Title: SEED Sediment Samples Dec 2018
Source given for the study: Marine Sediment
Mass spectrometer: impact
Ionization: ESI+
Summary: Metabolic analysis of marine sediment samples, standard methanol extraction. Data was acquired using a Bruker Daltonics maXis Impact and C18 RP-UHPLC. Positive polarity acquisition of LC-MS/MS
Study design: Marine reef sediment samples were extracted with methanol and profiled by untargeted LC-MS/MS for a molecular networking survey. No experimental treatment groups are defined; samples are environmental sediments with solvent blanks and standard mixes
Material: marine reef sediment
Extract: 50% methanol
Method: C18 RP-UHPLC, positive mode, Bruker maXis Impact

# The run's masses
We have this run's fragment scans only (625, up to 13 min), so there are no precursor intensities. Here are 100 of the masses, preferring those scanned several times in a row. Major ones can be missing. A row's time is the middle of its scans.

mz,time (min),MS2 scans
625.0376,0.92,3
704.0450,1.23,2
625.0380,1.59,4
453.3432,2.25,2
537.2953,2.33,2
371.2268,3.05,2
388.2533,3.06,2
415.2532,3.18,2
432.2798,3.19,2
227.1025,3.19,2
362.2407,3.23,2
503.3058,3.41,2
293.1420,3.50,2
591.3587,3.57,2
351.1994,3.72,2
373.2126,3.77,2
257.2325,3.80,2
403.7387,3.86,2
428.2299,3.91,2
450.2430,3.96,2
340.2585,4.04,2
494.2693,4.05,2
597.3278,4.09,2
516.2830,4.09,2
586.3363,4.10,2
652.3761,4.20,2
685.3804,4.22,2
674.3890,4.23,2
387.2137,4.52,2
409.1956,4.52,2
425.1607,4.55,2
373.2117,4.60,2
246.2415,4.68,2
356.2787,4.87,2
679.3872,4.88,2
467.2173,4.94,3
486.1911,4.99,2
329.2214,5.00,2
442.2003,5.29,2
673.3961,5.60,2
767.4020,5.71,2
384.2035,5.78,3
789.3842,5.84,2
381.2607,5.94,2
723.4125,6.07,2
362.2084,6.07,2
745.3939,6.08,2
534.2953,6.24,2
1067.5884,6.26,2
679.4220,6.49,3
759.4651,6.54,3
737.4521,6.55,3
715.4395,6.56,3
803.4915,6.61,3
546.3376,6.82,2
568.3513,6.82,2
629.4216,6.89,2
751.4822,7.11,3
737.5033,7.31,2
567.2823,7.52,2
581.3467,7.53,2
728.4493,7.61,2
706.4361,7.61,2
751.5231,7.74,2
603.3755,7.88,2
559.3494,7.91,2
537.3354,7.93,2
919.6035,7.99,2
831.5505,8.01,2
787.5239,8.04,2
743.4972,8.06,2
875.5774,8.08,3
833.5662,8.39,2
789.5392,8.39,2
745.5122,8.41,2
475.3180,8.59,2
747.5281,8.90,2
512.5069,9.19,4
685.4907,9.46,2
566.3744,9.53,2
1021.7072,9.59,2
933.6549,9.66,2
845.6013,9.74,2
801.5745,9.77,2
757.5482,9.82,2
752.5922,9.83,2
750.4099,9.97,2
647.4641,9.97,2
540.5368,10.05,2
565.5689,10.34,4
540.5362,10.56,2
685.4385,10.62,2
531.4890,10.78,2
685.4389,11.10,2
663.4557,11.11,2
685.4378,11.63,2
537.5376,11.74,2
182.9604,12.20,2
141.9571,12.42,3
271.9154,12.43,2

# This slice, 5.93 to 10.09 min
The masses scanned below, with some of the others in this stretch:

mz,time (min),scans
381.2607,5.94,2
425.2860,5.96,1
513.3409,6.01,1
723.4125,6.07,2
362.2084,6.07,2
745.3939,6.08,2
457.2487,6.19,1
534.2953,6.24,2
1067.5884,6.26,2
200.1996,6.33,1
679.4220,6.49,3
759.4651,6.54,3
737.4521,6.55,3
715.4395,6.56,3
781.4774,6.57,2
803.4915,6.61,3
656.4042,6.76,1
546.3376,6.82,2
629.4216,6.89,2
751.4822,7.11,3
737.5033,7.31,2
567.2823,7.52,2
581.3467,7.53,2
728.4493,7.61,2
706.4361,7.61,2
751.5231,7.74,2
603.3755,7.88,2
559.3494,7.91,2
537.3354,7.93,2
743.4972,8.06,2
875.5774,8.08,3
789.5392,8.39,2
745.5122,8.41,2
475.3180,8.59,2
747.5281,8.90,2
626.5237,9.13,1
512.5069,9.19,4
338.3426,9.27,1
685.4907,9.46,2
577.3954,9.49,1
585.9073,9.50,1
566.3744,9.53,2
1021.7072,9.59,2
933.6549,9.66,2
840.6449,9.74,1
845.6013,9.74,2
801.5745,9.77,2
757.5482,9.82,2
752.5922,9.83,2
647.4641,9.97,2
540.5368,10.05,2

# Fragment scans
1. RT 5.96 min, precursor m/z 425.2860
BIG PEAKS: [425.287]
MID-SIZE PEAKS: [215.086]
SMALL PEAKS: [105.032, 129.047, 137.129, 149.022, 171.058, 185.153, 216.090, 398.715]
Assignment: Ion formula probably C22H42NaO6+. A better scan would help confirm this.

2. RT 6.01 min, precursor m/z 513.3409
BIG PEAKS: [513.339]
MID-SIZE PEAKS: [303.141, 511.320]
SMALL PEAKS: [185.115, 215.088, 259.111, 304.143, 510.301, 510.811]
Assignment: Ion formula probably C26H50NaO8+.

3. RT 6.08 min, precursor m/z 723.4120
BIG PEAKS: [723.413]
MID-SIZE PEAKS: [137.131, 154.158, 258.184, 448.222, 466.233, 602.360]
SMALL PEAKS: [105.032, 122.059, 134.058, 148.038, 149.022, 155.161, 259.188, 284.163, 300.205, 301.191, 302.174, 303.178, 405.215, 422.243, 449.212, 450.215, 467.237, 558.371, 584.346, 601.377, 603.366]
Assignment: C43H55N4O6+; most likely C43H54N4O6 as [M+H]+. No structure assigned.
Annotated peaks: 105.032 C5H3N3+•; 122.059 C5H6N4+•; 134.058 C6H6N4+•; 148.038 C6H4N4O+•; 149.022 C8H5O3+; 258.184 C17H24NO+; 284.163 C18H22NO2+; 301.191 C18H25N2O2+; 302.174 C18H24NO3+; 405.215 C25H29N2O3+; 422.243 C25H32N3O3+; 448.222 C26H30N3O4+; 449.212 C31H29O3+; 466.233 C26H32N3O5+; 584.346 C36H46N3O4+ (C7H9NO2 lost); 601.377 C41H49N2O2+ (C2H6N2O4 lost); 723.413 C43H55N4O6+ precursor

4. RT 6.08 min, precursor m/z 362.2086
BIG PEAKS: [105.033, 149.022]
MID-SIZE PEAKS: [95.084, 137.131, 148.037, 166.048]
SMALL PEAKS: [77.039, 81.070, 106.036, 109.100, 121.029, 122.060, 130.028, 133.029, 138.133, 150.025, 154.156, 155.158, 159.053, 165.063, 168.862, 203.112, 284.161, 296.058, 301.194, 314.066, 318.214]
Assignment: Neutral losses: C6H6 to 284.161. Fragments with one fitting formula: 122.060 C7H8NO+, 81.070 C6H9+, 77.039 C6H5+.

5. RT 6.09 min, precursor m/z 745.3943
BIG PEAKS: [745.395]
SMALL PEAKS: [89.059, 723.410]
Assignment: Comes out with scan 3, and the two masses fit one molecule, C43H54N4O6, as [M+H]+ there and [M+Na]+ here. That would make the ion C43H54N4NaO6+.

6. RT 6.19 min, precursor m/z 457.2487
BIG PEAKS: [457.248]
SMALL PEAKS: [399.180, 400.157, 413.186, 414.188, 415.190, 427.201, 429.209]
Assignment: Composition C29H33N2O3+; not identified further. Class: Benzopyrans.
Annotated peaks: 413.186 C26H25N2O3+ (C3H8 lost); 427.201 C27H27N2O3+ (C2H6 lost); 457.248 C29H33N2O3+ precursor
Candidates, with the chance of each: CCN(CC)c1ccc2c(-c3ccccc3C(=O)OC)c3ccc(=[N+](CC)CC)cc-3oc2c1 as [M]+ (0.26); CCN(CC)c1ccc2c(c1)Oc1cc(N(CC)CC)ccc1C21OC(=O)c2cc(C)ccc21 as [M+H]+ (0.04); none of these (0.70)

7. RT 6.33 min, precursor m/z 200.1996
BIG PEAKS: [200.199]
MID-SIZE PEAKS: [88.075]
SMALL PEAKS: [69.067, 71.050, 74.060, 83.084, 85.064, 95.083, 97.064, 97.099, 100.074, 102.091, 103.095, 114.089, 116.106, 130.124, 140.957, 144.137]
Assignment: Neutral losses: C4H8 to 144.137. Fragments with one fitting formula: 88.075 C4H10NO+, 74.060 C3H8NO+, 71.050 C4H7O+.

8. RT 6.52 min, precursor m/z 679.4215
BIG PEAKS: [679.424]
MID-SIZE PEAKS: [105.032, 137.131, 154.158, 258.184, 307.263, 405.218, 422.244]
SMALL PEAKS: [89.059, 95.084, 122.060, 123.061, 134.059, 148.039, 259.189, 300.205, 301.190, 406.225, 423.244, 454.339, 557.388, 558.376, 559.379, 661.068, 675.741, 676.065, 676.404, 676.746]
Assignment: C42H55N4O4+; most likely C42H54N4O4 as [M+H]+. No structure assigned. A better scan would help confirm this.
Annotated peaks: 105.032 C5H3N3+•; 122.060 C7H8NO+; 134.059 C8H8NO+; 137.131 C10H17+; 148.039 C8H6NO2+; 154.158 C10H20N+; 258.184 C15H22N4+•; 301.190 C18H25N2O2+; 307.263 C20H35O2+; 405.218 C25H29N2O3+; 406.225 C25H30N2O3+•; 422.244 C25H32N3O3+; 423.244 C29H31N2O+; 557.388 C40H49N2+ (C2H6N2O4 lost); 679.424 C42H55N4O4+ precursor

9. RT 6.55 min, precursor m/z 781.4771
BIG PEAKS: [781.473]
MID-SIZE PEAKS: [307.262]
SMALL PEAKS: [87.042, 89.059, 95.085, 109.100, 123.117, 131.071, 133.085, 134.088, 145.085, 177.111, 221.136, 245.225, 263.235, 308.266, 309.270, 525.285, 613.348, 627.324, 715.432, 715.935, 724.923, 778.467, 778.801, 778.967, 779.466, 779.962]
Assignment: Ion formula probably C42H69O13+. A better scan would help confirm this.
Annotated peaks: 89.059 C4H9O2+; 133.085 C6H13O3+; 145.085 C7H13O3+; 177.111 C8H17O4+; 307.262 C20H35O2+; 781.473 C42H69O13+ precursor

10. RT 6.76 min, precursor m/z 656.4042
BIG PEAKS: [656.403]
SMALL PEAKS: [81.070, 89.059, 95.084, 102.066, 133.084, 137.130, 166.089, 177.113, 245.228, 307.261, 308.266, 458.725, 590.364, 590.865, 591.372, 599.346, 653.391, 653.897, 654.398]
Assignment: Fragments with one fitting formula: 102.066 C3H8N3O+, 89.059 C4H9O2+.

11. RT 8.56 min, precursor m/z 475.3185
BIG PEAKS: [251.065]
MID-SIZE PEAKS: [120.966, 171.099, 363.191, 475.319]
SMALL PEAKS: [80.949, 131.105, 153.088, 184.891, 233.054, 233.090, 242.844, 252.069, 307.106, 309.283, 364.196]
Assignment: C23H49NaO6P+; most likely C23H49O6P as [M+Na]+. No structure assigned. Class: Organic phosphoric acids and derivatives.
Annotated peaks: 171.099 C7H16NaO3+; 251.065 C7H17NaO6P+; 363.191 C15H33NaO6P+ (C8H16 lost); 475.319 C23H49NaO6P+ precursor

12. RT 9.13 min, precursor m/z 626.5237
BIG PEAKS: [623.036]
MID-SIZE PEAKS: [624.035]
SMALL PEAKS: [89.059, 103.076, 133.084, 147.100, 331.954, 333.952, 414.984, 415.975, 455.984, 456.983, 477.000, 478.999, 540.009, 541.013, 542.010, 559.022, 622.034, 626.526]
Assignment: Ion formula probably C33H72NO9+. Much of the strong signal is not assigned to this ion.

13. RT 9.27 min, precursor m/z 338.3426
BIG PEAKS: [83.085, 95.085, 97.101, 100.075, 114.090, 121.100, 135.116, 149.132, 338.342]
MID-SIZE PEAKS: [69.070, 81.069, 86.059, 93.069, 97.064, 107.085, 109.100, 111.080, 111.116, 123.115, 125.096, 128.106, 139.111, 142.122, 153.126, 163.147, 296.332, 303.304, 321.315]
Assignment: C22H44NO+; most likely C22H43NO as [M+H]+. No structure assigned. Class: Fatty Acyls.
Annotated peaks: 69.070 C5H9+; 81.069 C6H9+; 83.085 C6H11+; 86.059 C4H8NO+; 93.069 C7H9+; 95.085 C7H11+; 97.064 C6H9O+; 97.101 C7H13+; 100.075 C5H10NO+; 107.085 C8H11+; 109.100 C8H13+; 111.080 C7H11O+; 111.116 C8H15+; 114.090 C6H12NO+; 121.100 C9H13+; 125.096 C8H13O+; 128.106 C7H14NO+; 135.116 C10H15+; 139.111 C9H15O+ (C13H29N lost); 142.122 C8H16NO+ (C14H28 lost); 149.132 C11H17+; 153.126 C10H17O+ (C12H27N lost); 163.147 C12H19+; 296.332 C20H42N+ (C2H2O lost); 303.304 C22H39+ (H2O + NH3 lost); 321.315 C22H41O+ (NH3 lost); 338.342 C22H44NO+ precursor

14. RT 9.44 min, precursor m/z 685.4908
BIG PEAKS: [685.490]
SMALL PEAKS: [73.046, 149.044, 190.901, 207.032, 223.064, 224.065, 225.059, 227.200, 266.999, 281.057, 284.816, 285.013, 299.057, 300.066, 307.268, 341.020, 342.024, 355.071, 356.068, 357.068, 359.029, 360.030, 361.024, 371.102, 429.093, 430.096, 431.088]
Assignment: Reads as siloxane background ion.

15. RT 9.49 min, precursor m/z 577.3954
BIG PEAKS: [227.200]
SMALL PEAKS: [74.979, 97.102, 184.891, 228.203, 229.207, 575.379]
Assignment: Ion formula probably C30H57O10+. A better scan would help confirm this.
Annotated peaks: 227.200 C14H27O2+
Candidates for C30H56O10 [M+H]+, with the chance of each: C=C(C)C(=O)OCCOCCOCCOCCOCCOCCOCCOC(=O)CCCCCCCCCCC (0.09); CCCCCCCCCCCC(O)CC(=O)OC(CCCCCCC)CC(=O)OC1OC(CO)C(O)C(O)C1O (0.03); none of these (0.88)

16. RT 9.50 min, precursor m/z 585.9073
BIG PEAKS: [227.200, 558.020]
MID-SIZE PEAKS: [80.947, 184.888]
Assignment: Reads as inorganic or metal-containing ion. A better scan would help confirm this.

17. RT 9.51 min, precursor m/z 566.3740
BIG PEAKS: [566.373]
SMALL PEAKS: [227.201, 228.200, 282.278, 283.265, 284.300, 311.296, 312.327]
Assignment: Formula candidates: C28H58NO6P2+, score 0.18.

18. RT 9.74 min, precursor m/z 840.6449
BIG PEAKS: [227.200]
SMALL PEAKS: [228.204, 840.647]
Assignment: Likely CCCCCCCCCCCC(=O)OCCOCCOCCOCCOCCOCCOCCOCCOCCOCCOC(=O)CCCCCCCCCCC or a close isomer (C44H86O13, [M+NH4]+).
Annotated peaks: 227.200 C14H27O2+; 840.647 C44H90NO13+ precursor

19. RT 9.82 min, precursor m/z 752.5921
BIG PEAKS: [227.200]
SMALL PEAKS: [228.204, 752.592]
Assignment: [M+NH4]+ of C40H78O11; a weak lead is CCCCCCCCCCCC(=O)OCCOCCOCCOCCOCCOCCOCCOCCOC(=O)CCCCCCCCCCC or something close to it. A better scan would help confirm this.
Annotated peaks: 227.200 C14H27O2+; 752.592 C40H82NO11+ precursor

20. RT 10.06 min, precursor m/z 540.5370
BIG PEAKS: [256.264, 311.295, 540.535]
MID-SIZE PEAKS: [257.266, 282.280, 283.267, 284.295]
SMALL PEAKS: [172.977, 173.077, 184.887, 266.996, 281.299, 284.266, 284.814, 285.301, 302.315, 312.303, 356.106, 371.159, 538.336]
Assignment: Ion formula probably C34H70NO3+. A better scan would help confirm this.

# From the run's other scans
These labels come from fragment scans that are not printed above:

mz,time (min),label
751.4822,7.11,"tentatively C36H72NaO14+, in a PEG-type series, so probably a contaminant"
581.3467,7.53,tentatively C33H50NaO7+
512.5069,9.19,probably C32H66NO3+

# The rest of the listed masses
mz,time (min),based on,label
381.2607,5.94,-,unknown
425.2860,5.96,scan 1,tentatively C22H42NaO6+
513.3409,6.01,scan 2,tentatively C26H50NaO8+
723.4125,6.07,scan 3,probably C43H54N4O6 [M+H]+
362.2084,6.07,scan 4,unknown
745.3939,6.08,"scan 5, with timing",probably [M+Na]+ of the molecule that gives 723.4125 (C43H54N4O6)
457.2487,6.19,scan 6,C29H33N2O3+
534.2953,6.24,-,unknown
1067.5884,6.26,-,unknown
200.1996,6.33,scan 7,unknown
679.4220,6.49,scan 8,probably C42H54N4O4 [M+H]+
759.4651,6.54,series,"probably a PEG-type polymer or detergent, in a series with steps of C2H4O"
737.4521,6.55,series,"probably a PEG-type polymer or detergent, in a series with steps of C2H4O"
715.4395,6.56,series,"probably a PEG-type polymer or detergent, in a series with steps of C2H4O"
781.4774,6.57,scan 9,"tentatively C42H69O13+, in a PEG-type series, so probably a contaminant"
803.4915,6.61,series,"probably a PEG-type polymer or detergent, in a series with steps of C2H4O"
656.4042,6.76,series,"probably a PEG-type polymer or detergent, in a series with steps of C2H4O"
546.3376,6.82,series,"probably a PEG-type polymer or detergent, in a series with steps of C2H4O"
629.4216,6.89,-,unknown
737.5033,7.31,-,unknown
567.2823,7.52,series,"probably a PEG-type polymer or detergent, in a series with steps of C2H4O"
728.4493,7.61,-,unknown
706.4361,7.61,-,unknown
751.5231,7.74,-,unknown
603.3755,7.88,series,"probably a PEG-type polymer or detergent, in a series with steps of C2H4O"
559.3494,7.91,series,"probably a PEG-type polymer or detergent, in a series with steps of C2H4O"
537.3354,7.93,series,"probably a PEG-type polymer or detergent, in a series with steps of C2H4O"
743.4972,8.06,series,"probably a PEG-type polymer or detergent, in a series with steps of C2H4O"
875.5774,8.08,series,"probably a PEG-type polymer or detergent, in a series with steps of C2H4O"
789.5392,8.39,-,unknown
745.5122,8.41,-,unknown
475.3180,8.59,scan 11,probably C23H49O6P [M+Na]+
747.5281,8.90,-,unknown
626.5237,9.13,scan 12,tentatively C33H72NO9+ (the spectrum may be mixed)
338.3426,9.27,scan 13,probably C22H43NO [M+H]+
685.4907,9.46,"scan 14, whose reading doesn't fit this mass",unknown
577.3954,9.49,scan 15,tentatively C30H57O10+
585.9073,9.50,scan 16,probably an inorganic or metal-containing ion
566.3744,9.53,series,"probably a PEG-type polymer or detergent, in a series with steps of C2H4O"
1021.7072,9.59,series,"probably a PEG-type polymer or detergent, in a series with steps of C2H4O"
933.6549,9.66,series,"probably a PEG-type polymer or detergent, in a series with steps of C2H4O"
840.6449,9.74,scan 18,"likely CCCCCCCCCCCC(=O)OCCOCCOCCOCCOCCOCCOCCOCCOCCOCCOC(=O)CCCCCCCCCCC or an isomer, C44H86O13 [M+NH4]+, usually a lab contaminant"
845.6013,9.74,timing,"probably [M+Na]+ of the molecule that gives 840.6449 (C44H86O13), usually a lab contaminant"
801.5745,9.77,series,"probably a PEG-type polymer or detergent, in a series with steps of C2H4O"
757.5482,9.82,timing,"probably [M+Na]+ of the molecule that gives 752.5922 (C40H78O11), usually a lab contaminant"
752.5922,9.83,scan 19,"tentatively CCCCCCCCCCCC(=O)OCCOCCOCCOCCOCCOCCOCCOCCOC(=O)CCCCCCCCCCC or an isomer, C40H78O11 [M+NH4]+, usually a lab contaminant"
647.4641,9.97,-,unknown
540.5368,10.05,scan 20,tentatively C34H70NO3+

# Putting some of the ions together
- At 6.07 min, 2 masses probably come from one molecule, C43H54N4O6: 723.4125 [M+H]+ and 745.3939 [M+Na]+.
- At 9.74 min, 2 masses probably come from one molecule, likely CCCCCCCCCCCC(=O)OCCOCCOCCOCCOCCOCCOCCOCCOCCOCCOC(=O)CCCCCCCCCCC or an isomer (C44H86O13), usually a lab contaminant: 840.6449 [M+NH4]+ and 845.6013 [M+Na]+.
- At 9.83 min, 2 masses probably come from one molecule, tentatively CCCCCCCCCCCC(=O)OCCOCCOCCOCCOCCOCCOCCOCCOC(=O)CCCCCCCCCCC or an isomer (C40H78O11), usually a lab contaminant: 752.5922 [M+NH4]+ and 757.5482 [M+Na]+.